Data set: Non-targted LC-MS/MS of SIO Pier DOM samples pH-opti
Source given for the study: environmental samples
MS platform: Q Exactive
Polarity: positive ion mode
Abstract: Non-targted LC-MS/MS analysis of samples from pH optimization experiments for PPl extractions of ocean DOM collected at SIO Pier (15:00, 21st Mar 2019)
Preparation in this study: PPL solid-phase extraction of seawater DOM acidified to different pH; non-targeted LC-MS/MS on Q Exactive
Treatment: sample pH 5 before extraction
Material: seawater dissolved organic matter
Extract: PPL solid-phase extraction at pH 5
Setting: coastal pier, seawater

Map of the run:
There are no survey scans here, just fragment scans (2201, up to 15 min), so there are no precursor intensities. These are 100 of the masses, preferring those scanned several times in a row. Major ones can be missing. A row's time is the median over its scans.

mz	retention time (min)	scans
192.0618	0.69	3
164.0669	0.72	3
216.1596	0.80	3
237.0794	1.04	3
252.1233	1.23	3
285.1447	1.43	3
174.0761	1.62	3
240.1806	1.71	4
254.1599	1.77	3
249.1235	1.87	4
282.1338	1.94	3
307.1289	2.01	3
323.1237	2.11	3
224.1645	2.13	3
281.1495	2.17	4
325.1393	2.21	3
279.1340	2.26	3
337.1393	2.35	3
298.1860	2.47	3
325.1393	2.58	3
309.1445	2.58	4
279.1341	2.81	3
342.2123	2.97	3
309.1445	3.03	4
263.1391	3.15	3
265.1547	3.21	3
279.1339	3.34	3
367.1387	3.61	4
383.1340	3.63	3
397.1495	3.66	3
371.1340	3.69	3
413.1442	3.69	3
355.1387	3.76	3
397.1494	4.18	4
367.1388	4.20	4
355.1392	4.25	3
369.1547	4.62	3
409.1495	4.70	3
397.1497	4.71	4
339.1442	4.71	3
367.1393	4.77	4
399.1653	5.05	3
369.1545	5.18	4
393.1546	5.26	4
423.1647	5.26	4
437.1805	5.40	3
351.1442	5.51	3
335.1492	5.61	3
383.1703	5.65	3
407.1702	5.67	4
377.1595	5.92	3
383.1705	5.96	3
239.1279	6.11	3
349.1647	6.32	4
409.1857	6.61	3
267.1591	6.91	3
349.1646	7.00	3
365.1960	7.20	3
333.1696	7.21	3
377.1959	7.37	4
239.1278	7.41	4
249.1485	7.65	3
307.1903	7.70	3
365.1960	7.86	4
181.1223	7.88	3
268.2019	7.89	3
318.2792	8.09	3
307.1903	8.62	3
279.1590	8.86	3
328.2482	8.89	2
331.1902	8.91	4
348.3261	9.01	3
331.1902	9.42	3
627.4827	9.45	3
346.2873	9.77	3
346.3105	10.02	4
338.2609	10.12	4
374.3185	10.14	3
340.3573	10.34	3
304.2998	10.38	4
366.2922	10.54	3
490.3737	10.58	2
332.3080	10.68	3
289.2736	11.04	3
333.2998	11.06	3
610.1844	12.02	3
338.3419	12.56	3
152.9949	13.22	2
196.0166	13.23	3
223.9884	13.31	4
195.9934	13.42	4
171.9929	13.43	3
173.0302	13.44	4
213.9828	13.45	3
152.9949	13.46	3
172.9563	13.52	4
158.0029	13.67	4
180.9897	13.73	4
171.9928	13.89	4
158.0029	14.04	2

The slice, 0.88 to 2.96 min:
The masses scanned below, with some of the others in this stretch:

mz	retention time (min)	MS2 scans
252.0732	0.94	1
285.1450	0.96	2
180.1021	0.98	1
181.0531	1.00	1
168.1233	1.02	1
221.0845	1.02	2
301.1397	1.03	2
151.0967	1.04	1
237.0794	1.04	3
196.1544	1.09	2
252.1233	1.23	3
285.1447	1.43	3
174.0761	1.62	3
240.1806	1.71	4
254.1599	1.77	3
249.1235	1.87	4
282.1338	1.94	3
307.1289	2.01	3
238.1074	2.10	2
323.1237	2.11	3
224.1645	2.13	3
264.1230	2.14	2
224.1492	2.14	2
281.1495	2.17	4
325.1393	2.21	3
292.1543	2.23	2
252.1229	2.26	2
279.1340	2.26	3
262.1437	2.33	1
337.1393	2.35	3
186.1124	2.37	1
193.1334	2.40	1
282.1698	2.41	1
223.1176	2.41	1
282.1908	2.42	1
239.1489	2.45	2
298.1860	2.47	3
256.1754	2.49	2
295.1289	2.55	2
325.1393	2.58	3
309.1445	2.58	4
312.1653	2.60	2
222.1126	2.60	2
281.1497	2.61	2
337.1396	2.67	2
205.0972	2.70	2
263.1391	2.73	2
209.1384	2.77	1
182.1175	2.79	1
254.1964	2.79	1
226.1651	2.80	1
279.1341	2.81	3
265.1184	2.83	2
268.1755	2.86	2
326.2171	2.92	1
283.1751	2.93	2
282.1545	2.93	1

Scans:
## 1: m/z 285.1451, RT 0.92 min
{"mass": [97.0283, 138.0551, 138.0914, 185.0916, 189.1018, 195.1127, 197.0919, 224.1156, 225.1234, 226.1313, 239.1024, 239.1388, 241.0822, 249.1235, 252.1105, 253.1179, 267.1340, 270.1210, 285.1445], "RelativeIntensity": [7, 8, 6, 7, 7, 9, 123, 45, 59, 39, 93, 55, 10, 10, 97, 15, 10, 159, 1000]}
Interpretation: [M+H]+ of C13H20N2O5, probably Palythene, CC=CNC1=C(OC)C(=NCC(=O)O)CC(O)(CO)C1. Class: Carboxylic acids and derivatives.
Annotated peaks:
  m/z 285.1445 precursor
  m/z 270.1210 C12H18N2O5+•
  m/z 267.1340 C13H19N2O4+ loss of H2O
  m/z 253.1179 C12H17N2O4+ loss of CH4O
  m/z 252.1105 C12H16N2O4+•
  m/z 249.1235 C13H17N2O3+ loss of 2 H2O
  m/z 241.0822 C10H13N2O5+ loss of C3H8
  m/z 239.1388 C12H19N2O3+ loss of CH2O2
  m/z 239.1024 C11H15N2O4+ loss of C2H6O
  m/z 226.1313 C11H18N2O3+•
  m/z 225.1234 C11H17N2O3+ loss of C2H4O2
  m/z 224.1156 C11H16N2O3+•
  m/z 197.0919 C9H13N2O3+ loss of C4H8O2
  m/z 195.1127 C10H15N2O2+ loss of C3H6O3
  m/z 189.1018 C11H13N2O+
  m/z 185.0916 C8H13N2O3+
  m/z 138.0551 C7H8NO2+
  m/z 97.0283 C5H5O2+
Candidates for C13H20N2O5 [M+H]+, with the chance of each:
  Palythene, CC=CNC1=C(OC)C(=NCC(=O)O)CC(O)(CO)C1: 0.76
  something else: 0.24

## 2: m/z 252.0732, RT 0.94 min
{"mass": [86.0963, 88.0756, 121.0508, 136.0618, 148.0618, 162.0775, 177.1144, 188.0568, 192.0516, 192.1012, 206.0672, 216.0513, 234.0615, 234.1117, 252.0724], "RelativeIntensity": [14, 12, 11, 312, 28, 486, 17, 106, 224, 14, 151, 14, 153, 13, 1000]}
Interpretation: [M+H]+ of C9H9N5O4, probably 2-(9H-purin-6-ylamino)butanedioic acid, O=C(O)CC(Nc1ncnc2[nH]cnc12)C(=O)O.
Annotated peaks:
  m/z 252.0724 precursor
  m/z 234.0615 C9H8N5O3+ loss of H2O
  m/z 206.0672 C8H8N5O2+ loss of CH2O2
  m/z 192.0516 C7H6N5O2+ loss of C2H4O2
  m/z 188.0568 C8H6N5O+ loss of CH2O2 + H2O
  m/z 162.0775 C7H8N5+ loss of C2H2O4
  m/z 148.0618 C6H6N5+
  m/z 136.0618 C5H6N5+ protonated adenine
Candidates for C9H9N5O4 [M+H]+, with the chance of each:
  2-(9H-purin-6-ylamino)butanedioic acid, O=C(O)CC(Nc1ncnc2[nH]cnc12)C(=O)O: 0.70
  something else: 0.30

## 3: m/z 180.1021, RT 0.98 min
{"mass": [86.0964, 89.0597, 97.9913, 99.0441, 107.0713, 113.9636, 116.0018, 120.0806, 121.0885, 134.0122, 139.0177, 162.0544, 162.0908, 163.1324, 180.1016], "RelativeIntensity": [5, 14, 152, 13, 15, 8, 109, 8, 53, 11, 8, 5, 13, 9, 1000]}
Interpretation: Tentative composition C10H14NO2+.

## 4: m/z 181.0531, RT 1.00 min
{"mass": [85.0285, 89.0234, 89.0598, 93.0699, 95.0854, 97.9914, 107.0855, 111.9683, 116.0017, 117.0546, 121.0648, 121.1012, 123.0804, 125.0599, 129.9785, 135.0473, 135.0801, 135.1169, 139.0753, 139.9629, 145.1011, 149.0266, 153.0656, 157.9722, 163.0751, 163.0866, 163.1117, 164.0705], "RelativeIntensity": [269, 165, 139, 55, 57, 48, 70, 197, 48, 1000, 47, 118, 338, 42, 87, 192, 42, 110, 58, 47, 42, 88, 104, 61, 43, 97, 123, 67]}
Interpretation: Likely formula C6H12O4S ([M+H]+, ion C6H13O4S+).
Annotated peaks:
  m/z 149.0266 C5H9O3S+ loss of CH4O
  m/z 135.0473 C5H11O2S+ loss of CH2O2
  m/z 117.0546 C5H9O3+ loss of CH4OS
  m/z 89.0598 C4H9O2+ loss of C2H4O2S
  m/z 89.0234 C3H5O3+ loss of C3H8OS
  m/z 85.0285 C4H5O2+

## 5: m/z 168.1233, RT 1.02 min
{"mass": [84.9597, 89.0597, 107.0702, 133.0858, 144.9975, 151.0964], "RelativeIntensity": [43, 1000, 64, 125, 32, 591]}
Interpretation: [M+NH4]+ of C6H14O4, probably Triethylene glycol, OCCOCCOCCO.
Annotated peaks:
  m/z 151.0964 C6H15O4+ loss of NH3
  m/z 133.0858 C6H13O3+ loss of H2O + NH3
  m/z 107.0702 C4H11O3+ loss of C2H7NO
  m/z 89.0597 C4H9O2+
Candidates for C6H14O4 [M+NH4]+, with the chance of each:
  Triethylene glycol, OCCOCCOCCO: 0.80
  something else: 0.20

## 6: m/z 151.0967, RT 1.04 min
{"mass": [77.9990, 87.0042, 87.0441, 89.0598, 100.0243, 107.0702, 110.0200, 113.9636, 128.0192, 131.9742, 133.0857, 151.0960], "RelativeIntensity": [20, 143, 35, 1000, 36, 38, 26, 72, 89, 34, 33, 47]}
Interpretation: Elutes with scan 5, and together they fit one molecule, C6H14O4, as [M+NH4]+ there and [M+H]+ here. [M+H]+ of C6H14O4, probably Triethylene glycol, OCCOCCOCCO.
Annotated peaks:
  m/z 151.0960 precursor
  m/z 89.0598 C4H9O2+ loss of C2H6O2
Candidates for C6H14O4 [M+H]+, with the chance of each:
  Triethylene glycol, OCCOCCOCCO: 0.72
  something else: 0.28

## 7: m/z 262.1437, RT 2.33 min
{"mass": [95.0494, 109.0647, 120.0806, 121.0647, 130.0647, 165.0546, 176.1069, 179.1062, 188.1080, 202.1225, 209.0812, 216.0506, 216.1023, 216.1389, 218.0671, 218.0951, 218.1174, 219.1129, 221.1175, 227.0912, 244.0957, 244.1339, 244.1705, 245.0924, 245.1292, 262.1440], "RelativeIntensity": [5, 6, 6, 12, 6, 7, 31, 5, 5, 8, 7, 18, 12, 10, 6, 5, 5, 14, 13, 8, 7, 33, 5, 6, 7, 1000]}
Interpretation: Ion formula C15H20NO3+; adduct and structure open.
Annotated peaks:
  m/z 262.1440 precursor
  m/z 244.1339 C15H18NO2+ loss of H2O
  m/z 221.1175 C13H17O3+ loss of C2H3N
  m/z 218.1174 C13H16NO2+ loss of C2H4O
  m/z 216.1389 C14H18NO+ loss of CH2O2
  m/z 216.1023 C13H14NO2+ loss of C2H6O
  m/z 202.1225 C13H16NO+ loss of C2H4O2
  m/z 179.1062 C11H15O2+ loss of C4H5NO
  m/z 176.1069 C11H14NO+ loss of C4H6O2
  m/z 165.0546 C9H9O3+ loss of C6H11N
  m/z 130.0647 C9H8N+
  m/z 121.0647 C8H9O+
  m/z 120.0806 C8H10N+
  m/z 109.0647 C7H9O+
  m/z 95.0494 C6H7O+

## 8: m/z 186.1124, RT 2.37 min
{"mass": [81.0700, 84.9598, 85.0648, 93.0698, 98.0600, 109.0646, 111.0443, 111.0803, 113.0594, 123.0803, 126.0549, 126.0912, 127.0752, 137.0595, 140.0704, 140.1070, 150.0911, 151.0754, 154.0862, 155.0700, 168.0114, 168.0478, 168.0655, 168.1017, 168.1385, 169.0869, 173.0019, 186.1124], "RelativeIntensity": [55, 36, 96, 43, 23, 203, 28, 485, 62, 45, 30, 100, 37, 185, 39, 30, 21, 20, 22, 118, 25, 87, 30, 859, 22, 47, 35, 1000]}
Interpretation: Ion formula C9H16NO3+; adduct and structure open.
Annotated peaks:
  m/z 186.1124 precursor
  m/z 168.1017 C9H14NO2+ loss of H2O
  m/z 155.0700 C8H11O3+ loss of CH5N
  m/z 140.0704 C7H10NO2+ loss of C2H6O
  m/z 137.0595 C8H9O2+
  m/z 127.0752 C7H11O2+ loss of C2H5NO
  m/z 126.0912 C7H12NO+ loss of C2H4O2
  m/z 123.0803 C8H11O+ loss of CH5NO2
  m/z 113.0594 C6H9O2+ loss of C3H7NO
  m/z 111.0803 C7H11O+ loss of C2H5NO2
  m/z 109.0646 C7H9O+ loss of C2H7NO2
  m/z 93.0698 C7H9+ loss of C2H7NO3
  m/z 85.0648 C5H9O+
  m/z 81.0700 C6H9+

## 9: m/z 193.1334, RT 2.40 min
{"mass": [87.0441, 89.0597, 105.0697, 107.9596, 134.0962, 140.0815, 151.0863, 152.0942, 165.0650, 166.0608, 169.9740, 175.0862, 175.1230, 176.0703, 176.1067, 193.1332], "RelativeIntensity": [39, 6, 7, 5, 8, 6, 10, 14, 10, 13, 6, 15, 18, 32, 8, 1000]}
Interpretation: Tentative composition C11H17N2O+.

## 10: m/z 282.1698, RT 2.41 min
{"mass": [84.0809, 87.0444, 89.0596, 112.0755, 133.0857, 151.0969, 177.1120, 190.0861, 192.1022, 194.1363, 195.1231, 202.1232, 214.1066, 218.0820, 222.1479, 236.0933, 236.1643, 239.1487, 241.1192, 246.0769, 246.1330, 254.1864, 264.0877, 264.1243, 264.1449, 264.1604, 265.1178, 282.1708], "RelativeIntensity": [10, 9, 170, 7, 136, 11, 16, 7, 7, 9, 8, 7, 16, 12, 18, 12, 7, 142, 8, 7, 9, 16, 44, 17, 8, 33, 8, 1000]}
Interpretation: Likely formula C15H23NO4 ([M+H]+, ion C15H24NO4+).
Annotated peaks:
  m/z 282.1708 precursor
  m/z 236.1643 C14H22NO2+ loss of CH2O2
  m/z 222.1479 C13H20NO2+ loss of C2H4O2
  m/z 214.1066 C10H16NO4+ loss of C5H8
  m/z 192.1022 C11H14NO2+ loss of C4H10O2
  m/z 151.0969 C6H15O4+
  m/z 87.0444 C4H7O2+
  m/z 84.0809 C5H10N+

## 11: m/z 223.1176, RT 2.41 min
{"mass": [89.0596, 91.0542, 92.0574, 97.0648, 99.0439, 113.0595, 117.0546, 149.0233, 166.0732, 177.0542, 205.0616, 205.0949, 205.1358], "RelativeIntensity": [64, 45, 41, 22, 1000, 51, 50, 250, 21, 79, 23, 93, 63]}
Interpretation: Likely formula C9H18O6 ([M+H]+, ion C9H19O6+).
Annotated peaks:
  m/z 117.0546 C5H9O3+
  m/z 113.0595 C6H9O2+
  m/z 99.0439 C5H7O2+
  m/z 91.0542 C7H7+
  m/z 89.0596 C4H9O2+

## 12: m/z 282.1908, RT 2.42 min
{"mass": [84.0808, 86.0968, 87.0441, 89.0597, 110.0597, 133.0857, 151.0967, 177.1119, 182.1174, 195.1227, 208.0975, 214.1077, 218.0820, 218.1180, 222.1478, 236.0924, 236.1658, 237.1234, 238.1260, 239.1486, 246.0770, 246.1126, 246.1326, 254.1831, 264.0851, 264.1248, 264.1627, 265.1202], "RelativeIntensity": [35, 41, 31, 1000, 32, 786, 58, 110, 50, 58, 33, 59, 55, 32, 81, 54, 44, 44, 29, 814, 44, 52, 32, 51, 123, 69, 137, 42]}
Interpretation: Ion formula C12H28NO6+; adduct and structure open.
Annotated peaks:
  m/z 239.1486 C10H23O6+ loss of C2H5N
  m/z 195.1227 C8H19O5+ loss of C4H9NO
  m/z 182.1174 C10H16NO2+
  m/z 177.1119 C8H17O4+
  m/z 151.0967 C6H15O4+
  m/z 133.0857 C6H13O3+
  m/z 89.0597 C4H9O2+
  m/z 86.0968 C5H12N+

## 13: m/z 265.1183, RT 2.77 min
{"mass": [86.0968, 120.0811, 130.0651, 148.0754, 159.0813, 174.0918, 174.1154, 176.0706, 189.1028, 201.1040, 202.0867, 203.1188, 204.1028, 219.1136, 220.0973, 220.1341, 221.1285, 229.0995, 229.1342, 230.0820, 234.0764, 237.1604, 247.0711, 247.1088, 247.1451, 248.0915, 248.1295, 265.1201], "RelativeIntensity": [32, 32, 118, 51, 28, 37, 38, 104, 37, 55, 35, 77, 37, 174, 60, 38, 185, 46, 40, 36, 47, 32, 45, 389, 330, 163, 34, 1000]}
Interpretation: Ion formula C13H17N2O4+; adduct and structure open.

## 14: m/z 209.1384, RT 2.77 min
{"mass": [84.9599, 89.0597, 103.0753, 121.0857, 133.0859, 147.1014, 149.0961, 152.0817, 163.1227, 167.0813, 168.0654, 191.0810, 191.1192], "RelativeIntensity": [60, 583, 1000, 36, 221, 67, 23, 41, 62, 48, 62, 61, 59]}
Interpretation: [M+H]+ of C9H20O5, probably COCCOCCOCCOCCO.
Annotated peaks:
  m/z 147.1014 C7H15O3+ loss of C2H6O2
  m/z 133.0859 C6H13O3+ loss of C3H8O2
  m/z 103.0753 C5H11O2+
  m/z 89.0597 C4H9O2+
Candidates for C9H20O5 [M+H]+, with the chance of each:
  COCCOCCOCCOCCO: 0.81
  something else: 0.19

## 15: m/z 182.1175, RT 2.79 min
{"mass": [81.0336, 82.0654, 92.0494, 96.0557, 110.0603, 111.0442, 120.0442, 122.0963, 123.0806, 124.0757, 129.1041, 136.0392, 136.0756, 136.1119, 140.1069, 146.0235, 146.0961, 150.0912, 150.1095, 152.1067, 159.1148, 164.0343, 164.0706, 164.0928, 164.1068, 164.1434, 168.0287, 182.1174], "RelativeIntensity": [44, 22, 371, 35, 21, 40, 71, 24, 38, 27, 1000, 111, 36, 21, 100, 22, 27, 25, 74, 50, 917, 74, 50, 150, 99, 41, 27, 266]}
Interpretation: Tentative composition C10H16NO2+. Much of the strong signal is not assigned to this ion.

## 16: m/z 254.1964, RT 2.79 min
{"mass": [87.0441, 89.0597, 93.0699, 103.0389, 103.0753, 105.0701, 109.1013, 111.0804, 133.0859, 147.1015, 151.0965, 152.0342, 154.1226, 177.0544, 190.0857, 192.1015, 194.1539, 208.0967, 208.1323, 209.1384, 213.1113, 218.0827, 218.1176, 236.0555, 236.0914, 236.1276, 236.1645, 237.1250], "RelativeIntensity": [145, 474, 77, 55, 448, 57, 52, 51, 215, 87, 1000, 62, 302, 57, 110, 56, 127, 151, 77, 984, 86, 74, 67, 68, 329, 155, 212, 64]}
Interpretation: Tentative composition C11H28NO5+.
Annotated peaks:
  m/z 209.1384 C9H21O5+ loss of C2H7N
  m/z 154.1226 C9H16NO+
  m/z 151.0965 C6H15O4+
  m/z 133.0859 C6H13O3+
  m/z 111.0804 C7H11O+
  m/z 109.1013 C8H13+
  m/z 105.0701 C8H9+
  m/z 103.0753 C5H11O2+
  m/z 103.0389 C4H7O3+
  m/z 93.0699 C7H9+
  m/z 89.0597 C4H9O2+
  m/z 87.0441 C4H7O2+

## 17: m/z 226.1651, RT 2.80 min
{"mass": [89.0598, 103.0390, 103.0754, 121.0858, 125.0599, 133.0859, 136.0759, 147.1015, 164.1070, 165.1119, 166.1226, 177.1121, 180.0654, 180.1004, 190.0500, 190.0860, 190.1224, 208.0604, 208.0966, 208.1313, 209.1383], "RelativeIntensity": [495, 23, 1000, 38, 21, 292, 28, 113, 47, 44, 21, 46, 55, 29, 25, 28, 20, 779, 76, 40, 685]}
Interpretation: Appears at about the same time as scan 14, and the two masses fit one molecule, C9H20O5, as [M+H]+ there and [M+NH4]+ here. Tentatively COCCOCCOCCOCCO (C9H20O5, [M+NH4]+).
Annotated peaks:
  m/z 209.1383 C9H21O5+ loss of NH3
  m/z 177.1121 C8H17O4+
  m/z 165.1119 C7H17O4+ loss of C2H7NO
  m/z 147.1015 C7H15O3+
  m/z 133.0859 C6H13O3+
  m/z 103.0754 C5H11O2+
  m/z 89.0598 C4H9O2+
Candidates for C9H20O5 [M+NH4]+, with the chance of each:
  COCCOCCOCCOCCO: 0.70
  something else: 0.30

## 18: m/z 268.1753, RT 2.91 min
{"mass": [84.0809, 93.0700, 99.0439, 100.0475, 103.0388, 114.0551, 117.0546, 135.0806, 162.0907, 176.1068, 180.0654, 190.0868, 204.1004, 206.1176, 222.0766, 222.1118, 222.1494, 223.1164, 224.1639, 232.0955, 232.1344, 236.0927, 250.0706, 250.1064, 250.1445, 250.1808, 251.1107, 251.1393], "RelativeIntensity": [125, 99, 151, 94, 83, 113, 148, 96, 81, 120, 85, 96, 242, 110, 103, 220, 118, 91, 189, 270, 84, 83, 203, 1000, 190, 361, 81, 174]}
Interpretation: Ion formula C11H26NO6+; adduct and structure open. A better scan would help confirm this.

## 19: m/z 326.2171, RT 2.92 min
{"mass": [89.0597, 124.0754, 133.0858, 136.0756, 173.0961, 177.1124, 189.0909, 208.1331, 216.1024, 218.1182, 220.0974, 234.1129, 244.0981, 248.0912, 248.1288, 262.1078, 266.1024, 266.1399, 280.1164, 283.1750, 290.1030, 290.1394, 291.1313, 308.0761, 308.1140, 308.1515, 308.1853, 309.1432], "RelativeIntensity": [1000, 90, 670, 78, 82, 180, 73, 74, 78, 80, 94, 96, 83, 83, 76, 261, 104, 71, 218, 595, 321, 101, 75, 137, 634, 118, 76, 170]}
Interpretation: Tentative composition C14H32NO7+.
Annotated peaks:
  m/z 283.1750 C12H27O7+ loss of C2H5N
  m/z 208.1331 C12H18NO2+
  m/z 177.1124 C8H17O4+
  m/z 173.0961 C12H13O+
  m/z 136.0756 C8H10NO+
  m/z 133.0858 C6H13O3+
  m/z 124.0754 C7H10NO+
  m/z 89.0597 C4H9O2+

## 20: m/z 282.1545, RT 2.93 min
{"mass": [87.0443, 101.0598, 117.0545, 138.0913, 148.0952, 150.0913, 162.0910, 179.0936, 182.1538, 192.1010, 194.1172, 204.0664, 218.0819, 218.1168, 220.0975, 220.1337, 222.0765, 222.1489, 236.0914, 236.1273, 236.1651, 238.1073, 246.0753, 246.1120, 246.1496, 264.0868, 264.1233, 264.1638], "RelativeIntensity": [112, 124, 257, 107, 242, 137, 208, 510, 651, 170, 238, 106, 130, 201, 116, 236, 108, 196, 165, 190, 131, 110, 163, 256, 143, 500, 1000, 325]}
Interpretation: Low-mass fragments fit 117.0545 C5H9O3+, 101.0598 C5H9O2+, 87.0443 C4H7O2+. Formula: undetermined. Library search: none.

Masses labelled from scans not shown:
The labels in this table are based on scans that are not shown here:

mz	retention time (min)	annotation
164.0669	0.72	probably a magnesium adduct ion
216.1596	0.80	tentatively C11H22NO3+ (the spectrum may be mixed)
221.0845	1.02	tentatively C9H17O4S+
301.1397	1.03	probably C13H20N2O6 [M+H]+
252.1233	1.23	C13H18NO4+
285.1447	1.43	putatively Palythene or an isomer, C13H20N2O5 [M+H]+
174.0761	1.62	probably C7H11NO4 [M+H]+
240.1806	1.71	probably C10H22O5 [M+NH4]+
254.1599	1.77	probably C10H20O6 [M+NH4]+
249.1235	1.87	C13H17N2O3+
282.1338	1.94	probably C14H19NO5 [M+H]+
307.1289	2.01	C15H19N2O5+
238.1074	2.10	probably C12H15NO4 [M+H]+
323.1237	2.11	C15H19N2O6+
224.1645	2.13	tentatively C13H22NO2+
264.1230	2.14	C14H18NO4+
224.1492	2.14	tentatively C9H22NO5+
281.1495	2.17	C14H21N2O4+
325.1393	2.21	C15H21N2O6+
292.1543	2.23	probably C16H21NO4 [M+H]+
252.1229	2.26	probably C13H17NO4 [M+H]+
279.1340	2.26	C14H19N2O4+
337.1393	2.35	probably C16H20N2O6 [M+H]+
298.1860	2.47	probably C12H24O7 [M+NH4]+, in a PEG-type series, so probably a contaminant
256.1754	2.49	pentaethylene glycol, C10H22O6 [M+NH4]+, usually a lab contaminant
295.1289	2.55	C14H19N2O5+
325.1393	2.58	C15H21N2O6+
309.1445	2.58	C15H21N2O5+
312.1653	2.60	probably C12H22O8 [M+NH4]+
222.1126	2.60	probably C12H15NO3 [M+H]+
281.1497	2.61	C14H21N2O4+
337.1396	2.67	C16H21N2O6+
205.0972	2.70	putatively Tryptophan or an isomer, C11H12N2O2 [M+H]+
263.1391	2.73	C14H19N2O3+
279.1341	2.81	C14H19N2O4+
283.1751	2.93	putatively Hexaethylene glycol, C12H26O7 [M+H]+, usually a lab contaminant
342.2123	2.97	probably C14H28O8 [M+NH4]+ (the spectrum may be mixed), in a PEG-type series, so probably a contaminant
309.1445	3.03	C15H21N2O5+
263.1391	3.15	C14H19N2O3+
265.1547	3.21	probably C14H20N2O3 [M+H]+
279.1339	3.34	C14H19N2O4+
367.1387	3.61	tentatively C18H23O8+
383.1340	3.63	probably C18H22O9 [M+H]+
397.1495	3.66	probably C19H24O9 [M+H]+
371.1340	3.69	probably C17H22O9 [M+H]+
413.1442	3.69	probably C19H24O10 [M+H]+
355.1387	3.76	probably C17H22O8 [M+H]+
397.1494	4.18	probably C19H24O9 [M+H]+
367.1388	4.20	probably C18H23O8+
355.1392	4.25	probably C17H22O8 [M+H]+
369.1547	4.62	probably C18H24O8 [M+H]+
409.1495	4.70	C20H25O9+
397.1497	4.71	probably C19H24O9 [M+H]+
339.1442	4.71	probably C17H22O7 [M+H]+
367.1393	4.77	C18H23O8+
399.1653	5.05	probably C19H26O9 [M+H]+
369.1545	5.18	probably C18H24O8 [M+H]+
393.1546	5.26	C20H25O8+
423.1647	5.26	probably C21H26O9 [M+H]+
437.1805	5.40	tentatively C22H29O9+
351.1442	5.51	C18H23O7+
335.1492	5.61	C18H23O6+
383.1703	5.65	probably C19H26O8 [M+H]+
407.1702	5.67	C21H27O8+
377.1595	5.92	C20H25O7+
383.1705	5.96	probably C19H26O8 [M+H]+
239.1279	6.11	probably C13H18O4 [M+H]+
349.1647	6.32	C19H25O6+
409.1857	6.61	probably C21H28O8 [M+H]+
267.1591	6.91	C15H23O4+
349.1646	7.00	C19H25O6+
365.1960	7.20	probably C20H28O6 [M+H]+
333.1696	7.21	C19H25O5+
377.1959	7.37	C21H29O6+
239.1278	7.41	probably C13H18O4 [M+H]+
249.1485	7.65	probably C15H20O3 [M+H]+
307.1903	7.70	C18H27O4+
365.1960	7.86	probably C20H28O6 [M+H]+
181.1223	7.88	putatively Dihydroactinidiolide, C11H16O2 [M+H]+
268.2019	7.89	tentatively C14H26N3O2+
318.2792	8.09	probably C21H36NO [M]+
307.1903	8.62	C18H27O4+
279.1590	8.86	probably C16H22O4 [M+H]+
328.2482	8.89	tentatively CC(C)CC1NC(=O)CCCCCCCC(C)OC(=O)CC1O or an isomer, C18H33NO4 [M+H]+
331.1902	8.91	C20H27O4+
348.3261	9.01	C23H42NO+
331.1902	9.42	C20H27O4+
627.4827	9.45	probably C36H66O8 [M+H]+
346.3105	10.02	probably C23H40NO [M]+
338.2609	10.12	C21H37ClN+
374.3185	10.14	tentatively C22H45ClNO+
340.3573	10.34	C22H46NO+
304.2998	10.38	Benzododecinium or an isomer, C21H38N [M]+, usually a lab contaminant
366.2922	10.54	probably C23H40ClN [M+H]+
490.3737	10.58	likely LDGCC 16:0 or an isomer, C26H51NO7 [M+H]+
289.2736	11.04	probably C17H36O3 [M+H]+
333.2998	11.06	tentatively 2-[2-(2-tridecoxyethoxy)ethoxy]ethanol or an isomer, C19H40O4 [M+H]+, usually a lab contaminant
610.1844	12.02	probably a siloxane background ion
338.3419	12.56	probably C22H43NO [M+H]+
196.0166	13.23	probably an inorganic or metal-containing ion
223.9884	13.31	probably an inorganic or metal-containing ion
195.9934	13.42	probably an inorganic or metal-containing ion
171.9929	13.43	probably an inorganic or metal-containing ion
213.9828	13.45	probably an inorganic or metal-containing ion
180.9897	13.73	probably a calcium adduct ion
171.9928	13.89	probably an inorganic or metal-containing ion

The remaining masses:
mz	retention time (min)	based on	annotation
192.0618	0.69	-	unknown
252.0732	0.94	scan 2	likely 2-(9H-purin-6-ylamino)butanedioic acid, C9H9N5O4 [M+H]+
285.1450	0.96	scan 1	likely Palythene, C13H20N2O5 [M+H]+
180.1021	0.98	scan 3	tentatively C10H14NO2+
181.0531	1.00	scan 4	probably C6H12O4S [M+H]+
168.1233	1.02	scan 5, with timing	probably [M+NH4]+ of the molecule that gives 151.0967 (likely Triethylene glycol), usually a lab contaminant
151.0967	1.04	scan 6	likely Triethylene glycol, C6H14O4 [M+H]+, usually a lab contaminant
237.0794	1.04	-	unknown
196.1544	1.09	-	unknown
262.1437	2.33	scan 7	C15H20NO3+
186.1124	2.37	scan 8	C9H16NO3+
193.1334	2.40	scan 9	tentatively C11H17N2O+
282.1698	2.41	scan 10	probably C15H23NO4 [M+H]+
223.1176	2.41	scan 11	probably C9H18O6 [M+H]+
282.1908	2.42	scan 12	C12H28NO6+
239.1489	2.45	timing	probably [M+H]+ of the molecule that gives 256.1754 (pentaethylene glycol), usually a lab contaminant
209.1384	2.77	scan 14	likely COCCOCCOCCOCCO, C9H20O5 [M+H]+, usually a lab contaminant
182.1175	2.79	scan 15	tentatively C10H16NO2+ (the spectrum may be mixed)
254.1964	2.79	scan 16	tentatively C11H28NO5+
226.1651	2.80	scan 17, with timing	probably [M+NH4]+ of the molecule that gives 209.1384 (likely COCCOCCOCCOCCO), usually a lab contaminant
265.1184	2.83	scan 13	probably C13H17N2O4+
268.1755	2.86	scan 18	probably C11H26NO6+
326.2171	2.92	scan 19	tentatively C14H32NO7+
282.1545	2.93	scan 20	unknown
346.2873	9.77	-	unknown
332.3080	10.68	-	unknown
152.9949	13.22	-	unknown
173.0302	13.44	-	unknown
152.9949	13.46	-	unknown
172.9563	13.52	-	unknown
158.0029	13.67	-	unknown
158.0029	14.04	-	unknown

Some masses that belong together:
- At 1.04 min, 2 masses probably come from one molecule, likely Triethylene glycol (C6H14O4), usually a lab contaminant: 151.0967 [M+H]+ and 168.1233 [M+NH4]+.
- At 2.49 min, 2 masses probably come from one molecule, pentaethylene glycol (C10H22O6), usually a lab contaminant: 256.1754 [M+NH4]+ and 239.1489 [M+H]+.
- At 2.77 min, 2 masses probably come from one molecule, likely COCCOCCOCCOCCO (C9H20O5), usually a lab contaminant: 209.1384 [M+H]+ and 226.1651 [M+NH4]+.